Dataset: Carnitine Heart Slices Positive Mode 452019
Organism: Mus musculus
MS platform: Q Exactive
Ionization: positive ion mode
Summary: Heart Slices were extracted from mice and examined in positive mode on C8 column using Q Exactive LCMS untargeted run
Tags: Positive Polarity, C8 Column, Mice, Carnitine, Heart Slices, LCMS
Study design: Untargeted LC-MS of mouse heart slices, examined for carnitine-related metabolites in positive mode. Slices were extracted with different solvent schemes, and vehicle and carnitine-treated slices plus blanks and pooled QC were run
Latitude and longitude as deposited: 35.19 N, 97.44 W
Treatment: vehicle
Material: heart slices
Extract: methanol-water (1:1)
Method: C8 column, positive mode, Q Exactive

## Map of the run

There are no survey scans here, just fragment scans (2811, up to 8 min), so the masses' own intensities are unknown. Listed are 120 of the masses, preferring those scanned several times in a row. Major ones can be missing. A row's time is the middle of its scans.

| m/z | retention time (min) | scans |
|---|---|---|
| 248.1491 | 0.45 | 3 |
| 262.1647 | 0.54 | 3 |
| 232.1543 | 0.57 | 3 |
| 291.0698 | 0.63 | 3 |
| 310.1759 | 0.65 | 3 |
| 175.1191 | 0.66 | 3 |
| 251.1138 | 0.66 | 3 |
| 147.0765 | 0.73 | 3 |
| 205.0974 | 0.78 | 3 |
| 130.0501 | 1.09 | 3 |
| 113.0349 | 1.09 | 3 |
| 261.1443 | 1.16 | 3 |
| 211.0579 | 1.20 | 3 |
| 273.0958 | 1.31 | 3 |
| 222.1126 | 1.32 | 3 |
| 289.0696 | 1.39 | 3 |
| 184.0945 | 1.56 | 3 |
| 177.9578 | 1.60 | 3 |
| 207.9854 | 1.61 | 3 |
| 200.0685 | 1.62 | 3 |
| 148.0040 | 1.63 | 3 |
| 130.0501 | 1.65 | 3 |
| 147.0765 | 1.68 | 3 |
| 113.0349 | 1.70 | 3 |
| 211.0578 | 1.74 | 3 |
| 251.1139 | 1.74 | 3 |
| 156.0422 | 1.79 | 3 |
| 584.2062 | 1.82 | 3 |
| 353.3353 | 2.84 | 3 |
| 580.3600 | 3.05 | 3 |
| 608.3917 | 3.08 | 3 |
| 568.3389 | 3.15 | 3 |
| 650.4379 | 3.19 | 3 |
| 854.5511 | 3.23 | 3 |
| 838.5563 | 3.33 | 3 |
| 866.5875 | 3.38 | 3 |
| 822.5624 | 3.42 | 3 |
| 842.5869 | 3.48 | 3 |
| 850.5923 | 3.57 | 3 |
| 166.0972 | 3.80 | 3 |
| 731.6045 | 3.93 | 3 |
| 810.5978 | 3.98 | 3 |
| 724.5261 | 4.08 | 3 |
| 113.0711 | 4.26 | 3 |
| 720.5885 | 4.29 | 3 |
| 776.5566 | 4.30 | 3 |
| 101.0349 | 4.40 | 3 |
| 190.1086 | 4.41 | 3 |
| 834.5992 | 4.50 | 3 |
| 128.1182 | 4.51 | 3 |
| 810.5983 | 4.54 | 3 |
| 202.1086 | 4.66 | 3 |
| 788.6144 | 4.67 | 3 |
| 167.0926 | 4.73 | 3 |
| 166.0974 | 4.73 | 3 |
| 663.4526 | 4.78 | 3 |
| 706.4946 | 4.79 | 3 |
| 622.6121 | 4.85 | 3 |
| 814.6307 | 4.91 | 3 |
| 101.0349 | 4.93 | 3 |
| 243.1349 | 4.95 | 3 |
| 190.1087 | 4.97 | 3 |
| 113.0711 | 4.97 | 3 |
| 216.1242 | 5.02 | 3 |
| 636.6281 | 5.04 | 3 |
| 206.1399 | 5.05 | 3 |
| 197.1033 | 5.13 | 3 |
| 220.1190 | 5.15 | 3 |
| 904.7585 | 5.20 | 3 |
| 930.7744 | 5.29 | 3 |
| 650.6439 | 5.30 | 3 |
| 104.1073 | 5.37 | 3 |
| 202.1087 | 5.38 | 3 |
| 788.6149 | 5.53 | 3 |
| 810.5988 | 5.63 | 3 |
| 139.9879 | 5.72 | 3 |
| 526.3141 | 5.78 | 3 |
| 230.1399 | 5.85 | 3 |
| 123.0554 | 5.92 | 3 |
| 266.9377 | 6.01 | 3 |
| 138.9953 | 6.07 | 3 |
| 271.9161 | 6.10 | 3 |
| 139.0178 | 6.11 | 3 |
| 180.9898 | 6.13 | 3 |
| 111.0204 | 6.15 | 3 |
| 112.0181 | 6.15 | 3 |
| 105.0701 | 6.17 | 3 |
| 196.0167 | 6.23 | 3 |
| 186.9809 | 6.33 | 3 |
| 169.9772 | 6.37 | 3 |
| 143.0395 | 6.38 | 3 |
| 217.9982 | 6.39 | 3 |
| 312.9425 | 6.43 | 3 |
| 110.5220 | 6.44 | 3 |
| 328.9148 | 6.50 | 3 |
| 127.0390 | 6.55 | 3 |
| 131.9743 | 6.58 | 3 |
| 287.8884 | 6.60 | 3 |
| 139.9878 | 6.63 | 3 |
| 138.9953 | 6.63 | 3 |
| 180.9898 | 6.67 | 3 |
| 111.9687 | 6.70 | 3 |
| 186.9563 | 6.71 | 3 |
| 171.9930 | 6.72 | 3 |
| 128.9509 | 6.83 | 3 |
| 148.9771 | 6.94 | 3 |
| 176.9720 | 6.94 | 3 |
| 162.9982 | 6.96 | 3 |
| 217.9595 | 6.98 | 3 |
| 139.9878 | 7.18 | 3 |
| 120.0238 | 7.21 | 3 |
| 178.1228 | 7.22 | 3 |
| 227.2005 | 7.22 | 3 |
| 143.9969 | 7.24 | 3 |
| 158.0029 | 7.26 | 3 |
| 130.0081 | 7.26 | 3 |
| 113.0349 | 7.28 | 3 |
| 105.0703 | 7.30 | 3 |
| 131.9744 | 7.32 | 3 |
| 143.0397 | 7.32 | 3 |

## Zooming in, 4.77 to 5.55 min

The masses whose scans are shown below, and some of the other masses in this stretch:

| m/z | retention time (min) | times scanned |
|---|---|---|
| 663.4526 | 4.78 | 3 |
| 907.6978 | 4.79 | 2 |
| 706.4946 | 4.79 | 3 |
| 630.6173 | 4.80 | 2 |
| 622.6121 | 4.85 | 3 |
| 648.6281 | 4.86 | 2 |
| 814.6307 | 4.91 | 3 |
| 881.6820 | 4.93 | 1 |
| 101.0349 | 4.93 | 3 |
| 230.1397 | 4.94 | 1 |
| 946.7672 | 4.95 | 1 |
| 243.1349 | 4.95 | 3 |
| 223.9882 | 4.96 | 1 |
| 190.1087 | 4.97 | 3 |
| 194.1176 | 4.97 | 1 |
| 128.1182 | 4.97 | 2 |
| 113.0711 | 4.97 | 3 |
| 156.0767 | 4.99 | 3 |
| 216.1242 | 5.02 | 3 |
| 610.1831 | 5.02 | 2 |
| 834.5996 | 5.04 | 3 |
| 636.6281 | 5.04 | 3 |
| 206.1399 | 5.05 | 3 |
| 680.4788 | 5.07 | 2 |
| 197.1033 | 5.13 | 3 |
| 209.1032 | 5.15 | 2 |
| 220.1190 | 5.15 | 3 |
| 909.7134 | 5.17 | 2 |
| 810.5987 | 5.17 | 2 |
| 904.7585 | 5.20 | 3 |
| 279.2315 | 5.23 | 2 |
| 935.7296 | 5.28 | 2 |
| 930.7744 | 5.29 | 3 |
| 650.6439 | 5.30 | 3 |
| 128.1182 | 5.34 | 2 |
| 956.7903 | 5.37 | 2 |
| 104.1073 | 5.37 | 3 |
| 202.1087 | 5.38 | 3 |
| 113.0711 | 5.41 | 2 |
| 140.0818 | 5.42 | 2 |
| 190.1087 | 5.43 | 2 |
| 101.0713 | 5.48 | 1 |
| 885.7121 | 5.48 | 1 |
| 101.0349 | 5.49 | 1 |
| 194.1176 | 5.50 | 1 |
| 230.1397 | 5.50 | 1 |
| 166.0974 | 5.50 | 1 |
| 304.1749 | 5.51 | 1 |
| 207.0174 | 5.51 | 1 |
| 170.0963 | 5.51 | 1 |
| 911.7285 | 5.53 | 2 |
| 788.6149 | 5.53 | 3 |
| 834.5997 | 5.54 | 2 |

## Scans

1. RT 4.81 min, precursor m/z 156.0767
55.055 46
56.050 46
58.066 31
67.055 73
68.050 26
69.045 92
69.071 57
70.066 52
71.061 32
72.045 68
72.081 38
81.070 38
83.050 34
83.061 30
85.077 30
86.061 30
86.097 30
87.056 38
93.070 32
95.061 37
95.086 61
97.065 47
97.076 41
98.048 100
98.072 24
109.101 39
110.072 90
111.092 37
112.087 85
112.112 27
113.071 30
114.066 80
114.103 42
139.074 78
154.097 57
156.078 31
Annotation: Ion C6H10N3O2+, likely [M+H]+ of C6H9N3O2; structure open. (p = 0.75).
Assigned peaks:
- 55.055 C4H7+
- 56.050 C3H6N+
- 58.066 C3H8N+ (loss of C3H2N2O2)
- 67.055 C5H7+ (loss of CH3N3O2)
- 68.050 C4H6N+ (loss of C2H4N2O2)
- 69.045 C3H5N2+ (loss of C3H5NO2)
- 69.071 C5H9+ (loss of CHN3O2)
- 70.066 C4H8N+ (loss of C2H2N2O2)
- 71.061 C3H7N2+ (loss of C3H3NO2)
- 72.045 C3H6NO+ (loss of C3H4N2O)
- 72.081 C4H10N+ (loss of C2N2O2)
- 83.050 C5H7O+ (loss of CH3N3O)
- 83.061 C4H7N2+ (loss of C2H3NO2)
- 85.077 C4H9N2+ (loss of C2HNO2)
- 86.061 C4H8NO+ (loss of C2H2N2O)
- 87.056 C3H7N2O+ (loss of C3H3NO)
- 95.061 C5H7N2+ (loss of CH3NO2)
- 97.076 C5H9N2+ (loss of CHNO2)
- 98.072 C4H8N3+ (loss of C2H2O2)
- 110.072 C5H8N3+ (loss of CH2O2)
- 112.087 C5H10N3+ (loss of CO2)
- 113.071 C5H9N2O+ (loss of HNCO)
- 114.066 C4H8N3O+ (loss of C2H2O)
- 139.074 C6H9N3O+•
- 156.078 precursor

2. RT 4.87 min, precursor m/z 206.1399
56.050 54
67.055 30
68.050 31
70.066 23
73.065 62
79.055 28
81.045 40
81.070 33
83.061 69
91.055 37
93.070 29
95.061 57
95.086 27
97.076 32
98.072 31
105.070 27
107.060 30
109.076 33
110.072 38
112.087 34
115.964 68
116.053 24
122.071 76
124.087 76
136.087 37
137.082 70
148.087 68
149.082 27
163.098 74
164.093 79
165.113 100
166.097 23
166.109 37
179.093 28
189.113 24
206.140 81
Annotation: Ion formula probably C10H16N5+. (p = 0.76).
Assigned peaks:
- 56.050 C3H6N+
- 67.055 C5H7+
- 68.050 C4H6N+
- 70.066 C4H8N+
- 79.055 C6H7+
- 81.045 C4H5N2+
- 81.070 C6H9+
- 83.061 C4H7N2+
- 91.055 C7H7+
- 93.070 C7H9+
- 95.061 C5H7N2+
- 95.086 C7H11+
- 97.076 C5H9N2+
- 98.072 C4H8N3+
- 107.060 C6H7N2+ (loss of C4H9N3)
- 109.076 C6H9N2+ (loss of C4H7N3)
- 110.072 C5H8N3+ (loss of C5H8N2)
- 112.087 C5H10N3+ (loss of C5H6N2)
- 122.071 C6H8N3+ (loss of C4H8N2)
- 124.087 C6H10N3+ (loss of C4H6N2)
- 136.087 C7H10N3+ (loss of C3H6N2)
- 137.082 C6H9N4+ (loss of C4H7N)
- 148.087 C8H10N3+ (loss of C2H6N2)
- 149.082 C7H9N4+ (loss of C3H7N)
- 163.098 C8H11N4+ (loss of C2H5N)
- 164.093 C7H10N5+ (loss of C3H6)
- 165.113 C8H13N4+ (loss of C2H3N)
- 166.109 C7H12N5+ (loss of C3H4)
- 189.113 C10H13N4+ (loss of NH3)
- 206.140 precursor

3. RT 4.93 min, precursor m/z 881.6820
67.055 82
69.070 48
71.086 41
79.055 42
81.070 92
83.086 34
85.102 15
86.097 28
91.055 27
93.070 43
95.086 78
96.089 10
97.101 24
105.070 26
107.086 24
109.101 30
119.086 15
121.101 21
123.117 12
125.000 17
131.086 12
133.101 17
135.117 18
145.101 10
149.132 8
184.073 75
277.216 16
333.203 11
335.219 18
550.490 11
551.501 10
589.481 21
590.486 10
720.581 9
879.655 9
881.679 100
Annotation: Low-mass fragments fit 149.132 C11H17+, 145.101 C11H13+, 135.117 C10H15+, 133.101 C10H13+, 131.086 C10H11+, 123.117 C9H15+, 121.101 C9H13+, 119.086 C9H11+, 109.101 C8H13+, 107.086 C8H11+, 105.070 C8H9+, 97.101 C7H13+, 95.086 C7H11+, 93.070 C7H9+, 91.055 C7H7+, 86.097 C5H12N+, 85.102 C6H13+, 83.086 C6H11+, 81.070 C6H9+, 79.055 C6H7+, 71.086 C5H11+, 69.070 C5H9+, 67.055 C5H7+.

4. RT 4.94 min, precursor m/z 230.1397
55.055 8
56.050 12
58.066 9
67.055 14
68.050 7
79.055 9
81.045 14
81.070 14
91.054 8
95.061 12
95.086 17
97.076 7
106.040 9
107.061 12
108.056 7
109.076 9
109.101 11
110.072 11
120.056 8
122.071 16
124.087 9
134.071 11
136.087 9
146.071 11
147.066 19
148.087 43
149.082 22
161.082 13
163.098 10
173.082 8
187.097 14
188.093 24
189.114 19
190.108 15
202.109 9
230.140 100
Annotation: Ion formula probably C12H16N5+. This ion alone may not settle the call. (p = 0.90).
Assigned peaks:
- 55.055 C4H7+
- 56.050 C3H6N+
- 58.066 C3H8N+
- 67.055 C5H7+
- 68.050 C4H6N+
- 79.055 C6H7+
- 81.045 C4H5N2+
- 81.070 C6H9+
- 91.054 C7H7+
- 95.061 C5H7N2+
- 95.086 C7H11+
- 97.076 C5H9N2+
- 106.040 C5H4N3+
- 107.061 C6H7N2+
- 108.056 C5H6N3+
- 109.076 C6H9N2+
- 109.101 C8H13+
- 110.072 C5H8N3+
- 120.056 C6H6N3+
- 122.071 C6H8N3+
- 124.087 C6H10N3+
- 134.071 C7H8N3+ (loss of C5H8N2)
- 136.087 C7H10N3+ (loss of C5H6N2)
- 146.071 C8H8N3+ (loss of C4H8N2)
- 147.066 C7H7N4+ (loss of C5H9N)
- 148.087 C8H10N3+ (loss of C4H6N2)
- 149.082 C7H9N4+ (loss of C5H7N)
- 161.082 C8H9N4+ (loss of C4H7N)
- 163.098 C8H11N4+ (loss of C4H5N)
- 173.082 C9H9N4+ (loss of C3H7N)
- 187.097 C10H11N4+ (loss of C2H5N)
- 188.093 C9H10N5+ (loss of C3H6)
- 189.114 C10H13N4+ (loss of C2H3N)
- 202.109 C10H12N5+ (loss of C2H4)
- 230.140 precursor

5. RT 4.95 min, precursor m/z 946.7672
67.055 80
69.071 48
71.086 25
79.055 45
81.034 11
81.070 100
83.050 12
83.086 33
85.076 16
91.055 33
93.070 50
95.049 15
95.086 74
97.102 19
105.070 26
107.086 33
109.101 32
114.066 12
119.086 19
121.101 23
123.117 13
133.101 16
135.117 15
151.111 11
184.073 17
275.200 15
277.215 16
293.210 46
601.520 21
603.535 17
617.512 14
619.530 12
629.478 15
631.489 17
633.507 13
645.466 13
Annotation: Ion formula probably C57H104NO9+. This ion alone may not settle the call. (p = 0.69).
Assigned peaks:
- 67.055 C5H7+
- 69.071 C5H9+
- 71.086 C5H11+
- 79.055 C6H7+
- 81.034 C5H5O+
- 81.070 C6H9+
- 83.050 C5H7O+
- 83.086 C6H11+
- 91.055 C7H7+
- 93.070 C7H9+
- 95.049 C6H7O+
- 95.086 C7H11+
- 97.102 C7H13+
- 105.070 C8H9+
- 107.086 C8H11+
- 109.101 C8H13+
- 119.086 C9H11+
- 121.101 C9H13+
- 123.117 C9H15+
- 133.101 C10H13+
- 135.117 C10H15+
- 151.111 C10H15O+
- 293.210 C18H29O3+
- 601.520 C39H69O4+
- 603.535 C39H71O4+
- 619.530 C39H71O5+
- 629.478 C39H65O6+

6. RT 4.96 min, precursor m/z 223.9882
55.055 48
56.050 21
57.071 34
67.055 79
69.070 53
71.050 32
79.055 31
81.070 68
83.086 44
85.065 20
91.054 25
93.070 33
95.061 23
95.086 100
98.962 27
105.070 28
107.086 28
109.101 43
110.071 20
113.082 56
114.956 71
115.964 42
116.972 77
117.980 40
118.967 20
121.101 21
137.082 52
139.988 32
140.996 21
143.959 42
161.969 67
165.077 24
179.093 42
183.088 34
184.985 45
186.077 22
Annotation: Low-mass fragments fit 56.050 C3H6N+.

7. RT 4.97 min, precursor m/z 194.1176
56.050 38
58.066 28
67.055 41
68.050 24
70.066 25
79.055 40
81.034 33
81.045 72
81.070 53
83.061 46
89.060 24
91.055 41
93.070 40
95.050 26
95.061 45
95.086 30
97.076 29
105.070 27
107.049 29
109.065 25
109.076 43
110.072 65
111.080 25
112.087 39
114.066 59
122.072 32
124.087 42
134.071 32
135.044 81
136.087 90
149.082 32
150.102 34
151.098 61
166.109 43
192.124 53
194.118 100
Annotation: Ion formula probably C11H16NO2+. A better scan would help confirm this.

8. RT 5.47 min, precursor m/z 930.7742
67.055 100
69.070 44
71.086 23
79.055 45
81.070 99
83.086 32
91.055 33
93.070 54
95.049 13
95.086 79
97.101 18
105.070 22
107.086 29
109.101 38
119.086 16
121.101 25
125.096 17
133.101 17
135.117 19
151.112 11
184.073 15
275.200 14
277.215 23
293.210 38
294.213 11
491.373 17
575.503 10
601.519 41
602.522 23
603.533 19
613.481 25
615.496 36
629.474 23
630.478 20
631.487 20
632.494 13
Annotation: Ion formula probably C57H104NO8+. (p = 0.57).
Assigned peaks:
- 67.055 C5H7+
- 69.070 C5H9+
- 71.086 C5H11+
- 79.055 C6H7+
- 81.070 C6H9+
- 83.086 C6H11+
- 91.055 C7H7+
- 93.070 C7H9+
- 95.049 C6H7O+
- 95.086 C7H11+
- 97.101 C7H13+
- 105.070 C8H9+
- 107.086 C8H11+
- 109.101 C8H13+
- 119.086 C9H11+
- 121.101 C9H13+
- 125.096 C8H13O+
- 133.101 C10H13+
- 135.117 C10H15+
- 151.112 C10H15O+
- 275.200 C18H27O2+
- 293.210 C18H29O3+
- 491.373 C30H51O5+
- 575.503 C37H67O4+
- 601.519 C39H69O4+

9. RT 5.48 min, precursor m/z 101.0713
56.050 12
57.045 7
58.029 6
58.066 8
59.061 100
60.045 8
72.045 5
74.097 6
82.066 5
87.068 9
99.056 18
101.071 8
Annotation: Ion C4H9N2O+, likely [M+H]+ of C4H8N2O; structure open. (p = 0.82).
Assigned peaks:
- 56.050 C3H6N+ (loss of CH3NO)
- 57.045 C2H5N2+ (loss of C2H4O)
- 58.029 C2H4NO+ (loss of C2H5N)
- 58.066 C3H8N+ (loss of HNCO)
- 59.061 C2H7N2+ (loss of C2H2O)
- 60.045 C2H6NO+ (loss of C2H3N)
- 72.045 C3H6NO+ (loss of CH3N)
- 101.071 precursor

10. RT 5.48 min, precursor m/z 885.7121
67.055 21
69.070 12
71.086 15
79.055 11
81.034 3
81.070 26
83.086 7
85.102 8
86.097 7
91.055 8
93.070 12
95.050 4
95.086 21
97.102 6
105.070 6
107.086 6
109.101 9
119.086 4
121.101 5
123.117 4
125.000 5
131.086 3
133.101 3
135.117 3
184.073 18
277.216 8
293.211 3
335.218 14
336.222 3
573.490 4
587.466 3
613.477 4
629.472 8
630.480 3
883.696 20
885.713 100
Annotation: Low-mass fragments fit 135.117 C10H15+, 133.101 C10H13+, 131.086 C10H11+, 123.117 C9H15+, 121.101 C9H13+, 119.086 C9H11+, 109.101 C8H13+, 107.086 C8H11+, 105.070 C8H9+, 97.102 C7H13+, 95.086 C7H11+, 95.050 C6H7O+, 93.070 C7H9+, 91.055 C7H7+, 86.097 C5H12N+, 85.102 C6H13+, 83.086 C6H11+, 81.070 C6H9+, 81.034 C5H5O+, 79.055 C6H7+, 71.086 C5H11+, 69.070 C5H9+, 67.055 C5H7+.

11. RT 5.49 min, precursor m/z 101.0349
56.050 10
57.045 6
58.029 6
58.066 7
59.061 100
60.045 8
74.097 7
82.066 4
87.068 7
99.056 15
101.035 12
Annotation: Ion C3H5N2O2+, likely [M+H]+ of C3H4N2O2; structure open. Some main peaks are unassigned, so the spectrum may be mixed.

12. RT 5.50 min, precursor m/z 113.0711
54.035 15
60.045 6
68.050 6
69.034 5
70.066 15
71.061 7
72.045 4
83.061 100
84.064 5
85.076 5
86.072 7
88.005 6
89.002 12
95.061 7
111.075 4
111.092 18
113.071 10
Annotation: Ion C5H9N2O+, likely [M+H]+ of C5H8N2O; structure open. (p = 0.74).
Assigned peaks:
- 54.035 C3H4N+ (loss of C2H5NO)
- 60.045 C2H6NO+ (loss of C3H3N)
- 68.050 C4H6N+ (loss of CH3NO)
- 69.034 C4H5O+ (loss of CH4N2)
- 70.066 C4H8N+ (loss of HNCO)
- 71.061 C3H7N2+ (loss of C2H2O)
- 72.045 C3H6NO+ (loss of C2H3N)
- 83.061 C4H7N2+ (loss of CH2O)
- 85.076 C4H9N2+ (loss of CO)
- 95.061 C5H7N2+ (loss of H2O)
- 113.071 precursor
Chance of each structure for C5H8N2O [M+H]+:
- 5% 2H-pyrimidin-1-ylmethanol, OCN1C=CC=NC1
- 5% 3-(2-oxoethylamino)propanenitrile, N#CCCNCC=O
- 90% other

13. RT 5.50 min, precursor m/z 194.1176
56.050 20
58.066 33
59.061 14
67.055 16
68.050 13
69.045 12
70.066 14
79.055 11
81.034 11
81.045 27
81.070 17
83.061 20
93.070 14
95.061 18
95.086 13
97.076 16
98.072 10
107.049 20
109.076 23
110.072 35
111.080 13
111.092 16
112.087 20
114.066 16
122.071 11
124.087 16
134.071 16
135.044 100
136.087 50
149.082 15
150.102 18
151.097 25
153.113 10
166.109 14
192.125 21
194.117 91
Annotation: Ion C11H16NO2+, likely [M+H]+ of C11H15NO2; structure open.

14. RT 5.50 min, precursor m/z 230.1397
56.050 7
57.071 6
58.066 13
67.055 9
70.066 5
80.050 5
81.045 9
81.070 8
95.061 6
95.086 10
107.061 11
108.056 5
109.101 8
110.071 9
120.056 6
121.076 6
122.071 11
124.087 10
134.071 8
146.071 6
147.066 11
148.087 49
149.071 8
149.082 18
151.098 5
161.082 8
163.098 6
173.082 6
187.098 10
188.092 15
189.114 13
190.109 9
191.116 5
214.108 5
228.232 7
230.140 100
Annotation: Ion formula probably C12H16N5+. (p = 0.69).
Assigned peaks:
- 56.050 C3H6N+
- 57.071 C4H9+
- 58.066 C3H8N+
- 67.055 C5H7+
- 70.066 C4H8N+
- 80.050 C5H6N+
- 81.045 C4H5N2+
- 81.070 C6H9+
- 95.061 C5H7N2+
- 95.086 C7H11+
- 107.061 C6H7N2+
- 108.056 C5H6N3+
- 109.101 C8H13+
- 110.071 C5H8N3+
- 120.056 C6H6N3+
- 121.076 C7H9N2+
- 122.071 C6H8N3+
- 124.087 C6H10N3+
- 134.071 C7H8N3+ (loss of C5H8N2)
- 146.071 C8H8N3+ (loss of C4H8N2)
- 147.066 C7H7N4+ (loss of C5H9N)
- 148.087 C8H10N3+ (loss of C4H6N2)
- 149.071 C6H7N5+•
- 149.082 C7H9N4+ (loss of C5H7N)
- 151.098 C7H11N4+ (loss of C5H5N)
- 161.082 C8H9N4+ (loss of C4H7N)
- 163.098 C8H11N4+ (loss of C4H5N)
- 173.082 C9H9N4+ (loss of C3H7N)
- 187.098 C10H11N4+ (loss of C2H5N)
- 189.114 C10H13N4+ (loss of C2H3N)
- 190.109 C9H12N5+ (loss of C3H4)
- 230.140 precursor

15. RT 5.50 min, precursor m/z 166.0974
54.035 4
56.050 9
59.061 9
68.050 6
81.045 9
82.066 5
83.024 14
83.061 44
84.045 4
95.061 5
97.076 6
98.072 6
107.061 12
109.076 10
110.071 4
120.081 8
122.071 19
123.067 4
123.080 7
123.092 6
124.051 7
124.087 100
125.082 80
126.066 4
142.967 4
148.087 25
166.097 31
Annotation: Ion C8H12N3O+, likely [M+H]+ of C8H11N3O; structure open. (p = 0.85).
Assigned peaks:
- 54.035 C3H4N+
- 56.050 C3H6N+
- 59.061 C2H7N2+
- 68.050 C4H6N+ (loss of C4H6N2O)
- 81.045 C4H5N2+ (loss of C4H7NO)
- 82.066 C5H8N+ (loss of C3H4N2O)
- 83.024 C3H3N2O+ (loss of C5H9N)
- 83.061 C4H7N2+ (loss of C4H5NO)
- 84.045 C4H6NO+ (loss of C4H6N2)
- 95.061 C5H7N2+ (loss of C3H5NO)
- 97.076 C5H9N2+ (loss of C3H3NO)
- 98.072 C4H8N3+ (loss of C4H4O)
- 107.061 C6H7N2+ (loss of C2H5NO)
- 109.076 C6H9N2+ (loss of C2H3NO)
- 110.071 C5H8N3+ (loss of C3H4O)
- 122.071 C6H8N3+ (loss of C2H4O)
- 123.092 C7H11N2+ (loss of HNCO)
- 124.051 C5H6N3O+ (loss of C3H6)
- 124.087 C6H10N3+ (loss of C2H2O)
- 126.066 C5H8N3O+ (loss of C3H4)
- 148.087 C8H10N3+ (loss of H2O)
- 166.097 precursor
Chance of each structure for C8H11N3O [M+H]+:
- 9% N-(2,5-dimethylpyrimidin-4-yl)acetamide, CC(=O)Nc1nc(C)ncc1C (in silico)
- 4% CC(=O)Nc1cnc(C)nc1C (in silico)
- 4% CC(=O)Nc1nc(C)cnc1C (in silico)
- 83% other

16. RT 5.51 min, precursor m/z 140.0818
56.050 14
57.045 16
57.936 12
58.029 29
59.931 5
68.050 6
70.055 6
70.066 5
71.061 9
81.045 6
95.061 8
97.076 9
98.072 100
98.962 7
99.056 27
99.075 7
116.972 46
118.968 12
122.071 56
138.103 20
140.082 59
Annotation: Ion C6H10N3O+, likely [M+H]+ of C6H9N3O; structure open. (p = 0.85).
Assigned peaks:
- 56.050 C3H6N+ (loss of C3H4N2O)
- 57.045 C2H5N2+ (loss of C4H5NO)
- 58.029 C2H4NO+ (loss of C4H6N2)
- 68.050 C4H6N+ (loss of C2H4N2O)
- 70.066 C4H8N+ (loss of C2H2N2O)
- 71.061 C3H7N2+ (loss of C3H3NO)
- 81.045 C4H5N2+ (loss of C2H5NO)
- 95.061 C5H7N2+ (loss of CH3NO)
- 97.076 C5H9N2+ (loss of HNCO)
- 98.072 C4H8N3+ (loss of C2H2O)
- 99.056 C4H7N2O+ (loss of C2H3N)
- 122.071 C6H8N3+ (loss of H2O)
- 140.082 precursor

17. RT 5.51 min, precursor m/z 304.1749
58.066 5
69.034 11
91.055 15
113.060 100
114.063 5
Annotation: Likely C=C(C)C(=O)OCCOCCOCCOC(=O)C(=C)C (C14H22O6, [M+NH4]+). (p = 0.75). Class: Carboxylic acids and derivatives.
Assigned peaks:
- 69.034 C4H5O+ from *C(=O)C(=C)C
- 91.055 C7H7+
- 113.060 C6H9O2+ from *CCOC(=O)C(=C)C
Chance of each structure for C14H22O6 [M+NH4]+:
- 75% C=C(C)C(=O)OCCOCCOCCOC(=O)C(=C)C
- 25% other

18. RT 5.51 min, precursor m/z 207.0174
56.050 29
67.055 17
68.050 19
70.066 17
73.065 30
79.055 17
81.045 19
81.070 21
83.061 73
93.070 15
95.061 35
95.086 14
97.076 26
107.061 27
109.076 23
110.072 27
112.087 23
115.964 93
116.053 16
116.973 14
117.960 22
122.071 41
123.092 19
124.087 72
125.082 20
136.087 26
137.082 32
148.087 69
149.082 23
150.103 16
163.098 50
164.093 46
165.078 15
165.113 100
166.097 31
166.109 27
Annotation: Likely inorganic or metal-containing ion. A better scan would help confirm this. (p = 0.78)

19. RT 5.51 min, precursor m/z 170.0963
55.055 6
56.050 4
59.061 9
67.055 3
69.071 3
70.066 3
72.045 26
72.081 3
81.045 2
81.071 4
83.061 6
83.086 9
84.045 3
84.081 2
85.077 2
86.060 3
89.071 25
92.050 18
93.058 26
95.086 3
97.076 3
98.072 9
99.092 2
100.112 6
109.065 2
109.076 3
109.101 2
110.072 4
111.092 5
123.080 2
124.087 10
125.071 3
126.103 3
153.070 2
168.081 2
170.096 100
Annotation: Ion formula C12H12N+; adduct and structure open.

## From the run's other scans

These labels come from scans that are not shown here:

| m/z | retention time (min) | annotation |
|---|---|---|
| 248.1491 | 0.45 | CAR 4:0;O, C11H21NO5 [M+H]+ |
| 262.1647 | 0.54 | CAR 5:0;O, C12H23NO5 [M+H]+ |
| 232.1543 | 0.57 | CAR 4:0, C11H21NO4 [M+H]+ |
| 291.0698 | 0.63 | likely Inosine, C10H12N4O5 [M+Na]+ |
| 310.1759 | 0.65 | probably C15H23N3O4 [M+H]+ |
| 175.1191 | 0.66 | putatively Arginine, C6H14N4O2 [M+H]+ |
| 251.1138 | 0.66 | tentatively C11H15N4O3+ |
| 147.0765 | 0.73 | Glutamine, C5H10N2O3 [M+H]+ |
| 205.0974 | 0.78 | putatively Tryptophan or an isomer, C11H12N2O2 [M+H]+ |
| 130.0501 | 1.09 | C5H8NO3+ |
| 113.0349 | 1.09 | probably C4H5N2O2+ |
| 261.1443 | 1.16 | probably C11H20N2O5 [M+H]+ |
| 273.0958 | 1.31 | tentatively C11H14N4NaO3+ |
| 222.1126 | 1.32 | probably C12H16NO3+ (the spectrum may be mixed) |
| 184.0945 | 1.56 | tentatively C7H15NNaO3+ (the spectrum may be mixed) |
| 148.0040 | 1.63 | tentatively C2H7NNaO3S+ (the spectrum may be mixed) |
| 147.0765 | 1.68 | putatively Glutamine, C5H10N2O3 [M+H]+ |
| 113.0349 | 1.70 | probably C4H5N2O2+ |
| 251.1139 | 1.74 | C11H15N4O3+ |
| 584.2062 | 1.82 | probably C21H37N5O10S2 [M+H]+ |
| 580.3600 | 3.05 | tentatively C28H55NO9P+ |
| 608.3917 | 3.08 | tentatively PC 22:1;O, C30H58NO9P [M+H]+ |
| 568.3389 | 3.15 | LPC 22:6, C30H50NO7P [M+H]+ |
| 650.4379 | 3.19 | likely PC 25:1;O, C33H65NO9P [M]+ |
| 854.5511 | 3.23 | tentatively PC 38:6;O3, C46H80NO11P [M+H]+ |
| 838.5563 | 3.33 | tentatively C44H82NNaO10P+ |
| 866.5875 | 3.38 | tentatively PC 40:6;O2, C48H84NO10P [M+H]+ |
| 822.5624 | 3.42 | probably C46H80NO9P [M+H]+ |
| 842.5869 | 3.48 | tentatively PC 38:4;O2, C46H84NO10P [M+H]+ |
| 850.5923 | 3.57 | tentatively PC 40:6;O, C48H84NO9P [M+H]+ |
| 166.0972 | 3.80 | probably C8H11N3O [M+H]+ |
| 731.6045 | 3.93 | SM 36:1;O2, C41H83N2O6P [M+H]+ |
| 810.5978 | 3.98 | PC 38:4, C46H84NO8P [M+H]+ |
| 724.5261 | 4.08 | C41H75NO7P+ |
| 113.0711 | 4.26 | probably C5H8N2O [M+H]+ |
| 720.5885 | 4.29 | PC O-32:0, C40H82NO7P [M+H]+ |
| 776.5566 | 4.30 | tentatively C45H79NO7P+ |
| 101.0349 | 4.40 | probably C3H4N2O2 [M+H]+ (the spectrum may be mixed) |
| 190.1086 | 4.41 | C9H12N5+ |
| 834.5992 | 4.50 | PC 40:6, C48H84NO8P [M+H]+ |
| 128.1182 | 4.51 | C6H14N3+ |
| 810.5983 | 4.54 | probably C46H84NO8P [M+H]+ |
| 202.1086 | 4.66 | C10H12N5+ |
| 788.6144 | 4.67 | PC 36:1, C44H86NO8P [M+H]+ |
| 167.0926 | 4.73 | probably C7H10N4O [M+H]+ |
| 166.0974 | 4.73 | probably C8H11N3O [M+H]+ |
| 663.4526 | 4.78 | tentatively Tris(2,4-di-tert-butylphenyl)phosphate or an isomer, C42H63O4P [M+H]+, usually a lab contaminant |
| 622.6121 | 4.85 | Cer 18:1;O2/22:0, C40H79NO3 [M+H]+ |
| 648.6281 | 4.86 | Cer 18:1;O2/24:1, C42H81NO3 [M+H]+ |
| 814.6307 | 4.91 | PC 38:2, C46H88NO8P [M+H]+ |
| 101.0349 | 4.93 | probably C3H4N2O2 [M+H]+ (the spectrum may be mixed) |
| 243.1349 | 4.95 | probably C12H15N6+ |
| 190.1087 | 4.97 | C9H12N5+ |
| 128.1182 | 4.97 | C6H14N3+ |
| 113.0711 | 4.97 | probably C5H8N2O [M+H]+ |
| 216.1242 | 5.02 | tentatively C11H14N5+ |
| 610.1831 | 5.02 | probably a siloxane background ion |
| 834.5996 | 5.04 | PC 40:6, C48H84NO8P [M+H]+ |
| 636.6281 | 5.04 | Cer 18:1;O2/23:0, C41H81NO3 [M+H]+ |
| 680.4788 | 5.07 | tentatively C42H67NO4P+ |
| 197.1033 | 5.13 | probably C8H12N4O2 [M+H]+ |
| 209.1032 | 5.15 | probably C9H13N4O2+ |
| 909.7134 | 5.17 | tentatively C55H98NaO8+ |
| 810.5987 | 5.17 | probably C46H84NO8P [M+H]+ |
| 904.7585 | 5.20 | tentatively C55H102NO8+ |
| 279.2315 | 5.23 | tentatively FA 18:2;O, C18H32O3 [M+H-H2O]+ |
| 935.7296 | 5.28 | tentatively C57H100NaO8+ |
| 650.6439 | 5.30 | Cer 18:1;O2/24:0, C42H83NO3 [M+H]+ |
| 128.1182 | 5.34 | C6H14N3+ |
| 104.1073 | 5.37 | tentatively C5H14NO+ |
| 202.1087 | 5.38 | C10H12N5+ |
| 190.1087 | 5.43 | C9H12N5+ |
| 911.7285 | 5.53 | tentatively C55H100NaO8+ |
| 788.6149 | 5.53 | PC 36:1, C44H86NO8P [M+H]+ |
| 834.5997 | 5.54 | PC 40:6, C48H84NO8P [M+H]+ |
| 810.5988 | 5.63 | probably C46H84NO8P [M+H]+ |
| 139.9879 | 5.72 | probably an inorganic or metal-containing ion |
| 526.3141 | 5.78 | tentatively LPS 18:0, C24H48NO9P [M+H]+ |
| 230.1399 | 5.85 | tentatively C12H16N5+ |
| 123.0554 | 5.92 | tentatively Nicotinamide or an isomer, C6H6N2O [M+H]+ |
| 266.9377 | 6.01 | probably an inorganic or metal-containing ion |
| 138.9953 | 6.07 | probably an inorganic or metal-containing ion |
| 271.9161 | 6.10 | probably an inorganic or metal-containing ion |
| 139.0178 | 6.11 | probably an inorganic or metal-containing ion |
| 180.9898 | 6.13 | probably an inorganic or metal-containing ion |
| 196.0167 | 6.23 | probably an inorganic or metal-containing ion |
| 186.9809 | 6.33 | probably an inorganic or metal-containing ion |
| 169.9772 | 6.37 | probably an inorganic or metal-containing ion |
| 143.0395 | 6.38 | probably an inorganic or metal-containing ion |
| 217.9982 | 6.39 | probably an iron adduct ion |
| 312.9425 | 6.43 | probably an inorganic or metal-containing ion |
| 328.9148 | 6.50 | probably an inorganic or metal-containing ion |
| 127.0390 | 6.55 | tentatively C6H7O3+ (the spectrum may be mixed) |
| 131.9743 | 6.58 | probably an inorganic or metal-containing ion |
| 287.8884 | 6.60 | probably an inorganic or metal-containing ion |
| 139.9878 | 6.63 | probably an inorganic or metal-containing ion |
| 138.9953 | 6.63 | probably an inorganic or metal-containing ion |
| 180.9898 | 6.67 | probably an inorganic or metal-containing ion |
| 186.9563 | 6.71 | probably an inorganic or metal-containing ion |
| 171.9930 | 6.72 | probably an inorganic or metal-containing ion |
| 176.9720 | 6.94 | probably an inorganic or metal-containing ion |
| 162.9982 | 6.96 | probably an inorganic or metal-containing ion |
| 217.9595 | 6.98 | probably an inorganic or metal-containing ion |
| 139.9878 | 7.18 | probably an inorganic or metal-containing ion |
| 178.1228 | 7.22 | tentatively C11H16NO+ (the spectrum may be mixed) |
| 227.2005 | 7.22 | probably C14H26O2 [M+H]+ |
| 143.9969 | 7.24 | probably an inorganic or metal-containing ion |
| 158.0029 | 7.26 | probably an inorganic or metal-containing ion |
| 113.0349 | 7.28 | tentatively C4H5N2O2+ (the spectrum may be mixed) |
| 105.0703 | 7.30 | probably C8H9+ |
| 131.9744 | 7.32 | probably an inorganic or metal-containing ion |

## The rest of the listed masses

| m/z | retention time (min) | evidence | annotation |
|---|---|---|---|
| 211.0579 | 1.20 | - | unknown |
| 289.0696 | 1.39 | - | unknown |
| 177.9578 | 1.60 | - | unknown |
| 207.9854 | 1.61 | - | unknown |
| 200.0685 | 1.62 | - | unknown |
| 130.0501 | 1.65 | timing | probably [M+H-NH3]+ of the molecule that gives 147.0765 (putatively Glutamine) |
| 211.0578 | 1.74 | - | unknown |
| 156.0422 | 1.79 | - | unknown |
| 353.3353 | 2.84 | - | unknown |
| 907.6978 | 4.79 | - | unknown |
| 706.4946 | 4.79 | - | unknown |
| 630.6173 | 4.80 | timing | probably [M+H-H2O]+ of the molecule that gives 648.6281 (Cer 18:1;O2/24:1) |
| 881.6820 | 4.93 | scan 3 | unknown |
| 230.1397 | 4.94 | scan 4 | tentatively C12H16N5+ |
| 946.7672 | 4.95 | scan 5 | tentatively C57H104NO9+ |
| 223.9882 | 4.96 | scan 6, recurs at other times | unknown (perhaps background, or a peak's tail) |
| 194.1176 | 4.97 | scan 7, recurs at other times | tentatively C11H16NO2+ (perhaps background, or a peak's tail) |
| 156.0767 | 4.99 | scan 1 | probably C6H9N3O2 [M+H]+ |
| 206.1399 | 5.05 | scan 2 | tentatively C10H16N5+ |
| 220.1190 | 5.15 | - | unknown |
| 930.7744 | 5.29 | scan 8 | tentatively C57H104NO8+ |
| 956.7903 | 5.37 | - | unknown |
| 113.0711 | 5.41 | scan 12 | probably C5H8N2O [M+H]+ |
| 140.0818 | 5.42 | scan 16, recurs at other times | probably C6H9N3O [M+H]+ (perhaps background, or a peak's tail) |
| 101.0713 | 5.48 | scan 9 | probably C4H8N2O [M+H]+ |
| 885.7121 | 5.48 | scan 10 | unknown |
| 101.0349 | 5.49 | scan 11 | probably C3H4N2O2 [M+H]+ (the spectrum may be mixed) |
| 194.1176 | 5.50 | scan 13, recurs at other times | probably C11H15NO2 [M+H]+ (perhaps background, or a peak's tail) |
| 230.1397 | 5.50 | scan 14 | tentatively C12H16N5+ |
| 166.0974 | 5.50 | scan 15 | probably C8H11N3O [M+H]+ |
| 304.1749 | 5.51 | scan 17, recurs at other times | likely C=C(C)C(=O)OCCOCCOCCOC(=O)C(=C)C, C14H22O6 [M+NH4]+, usually a lab contaminant (perhaps background, or a peak's tail) |
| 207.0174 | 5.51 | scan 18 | probably an inorganic or metal-containing ion |
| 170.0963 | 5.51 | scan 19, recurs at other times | probably C12H12N+ (perhaps background, or a peak's tail) |
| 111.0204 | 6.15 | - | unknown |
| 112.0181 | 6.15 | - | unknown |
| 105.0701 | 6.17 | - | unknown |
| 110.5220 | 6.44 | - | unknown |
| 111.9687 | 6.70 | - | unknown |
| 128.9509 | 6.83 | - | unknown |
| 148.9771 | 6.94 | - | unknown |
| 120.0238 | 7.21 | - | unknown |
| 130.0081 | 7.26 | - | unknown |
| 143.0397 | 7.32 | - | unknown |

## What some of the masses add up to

- At 1.68 min, 2 masses probably come from one molecule, putatively Glutamine (C5H10N2O3): 147.0765 [M+H]+ and 130.0501 [M+H-NH3]+.
- At 4.86 min, 2 masses probably come from one molecule, Cer 18:1;O2/24:1 (C42H81NO3): 648.6281 [M+H]+ and 630.6173 [M+H-H2O]+.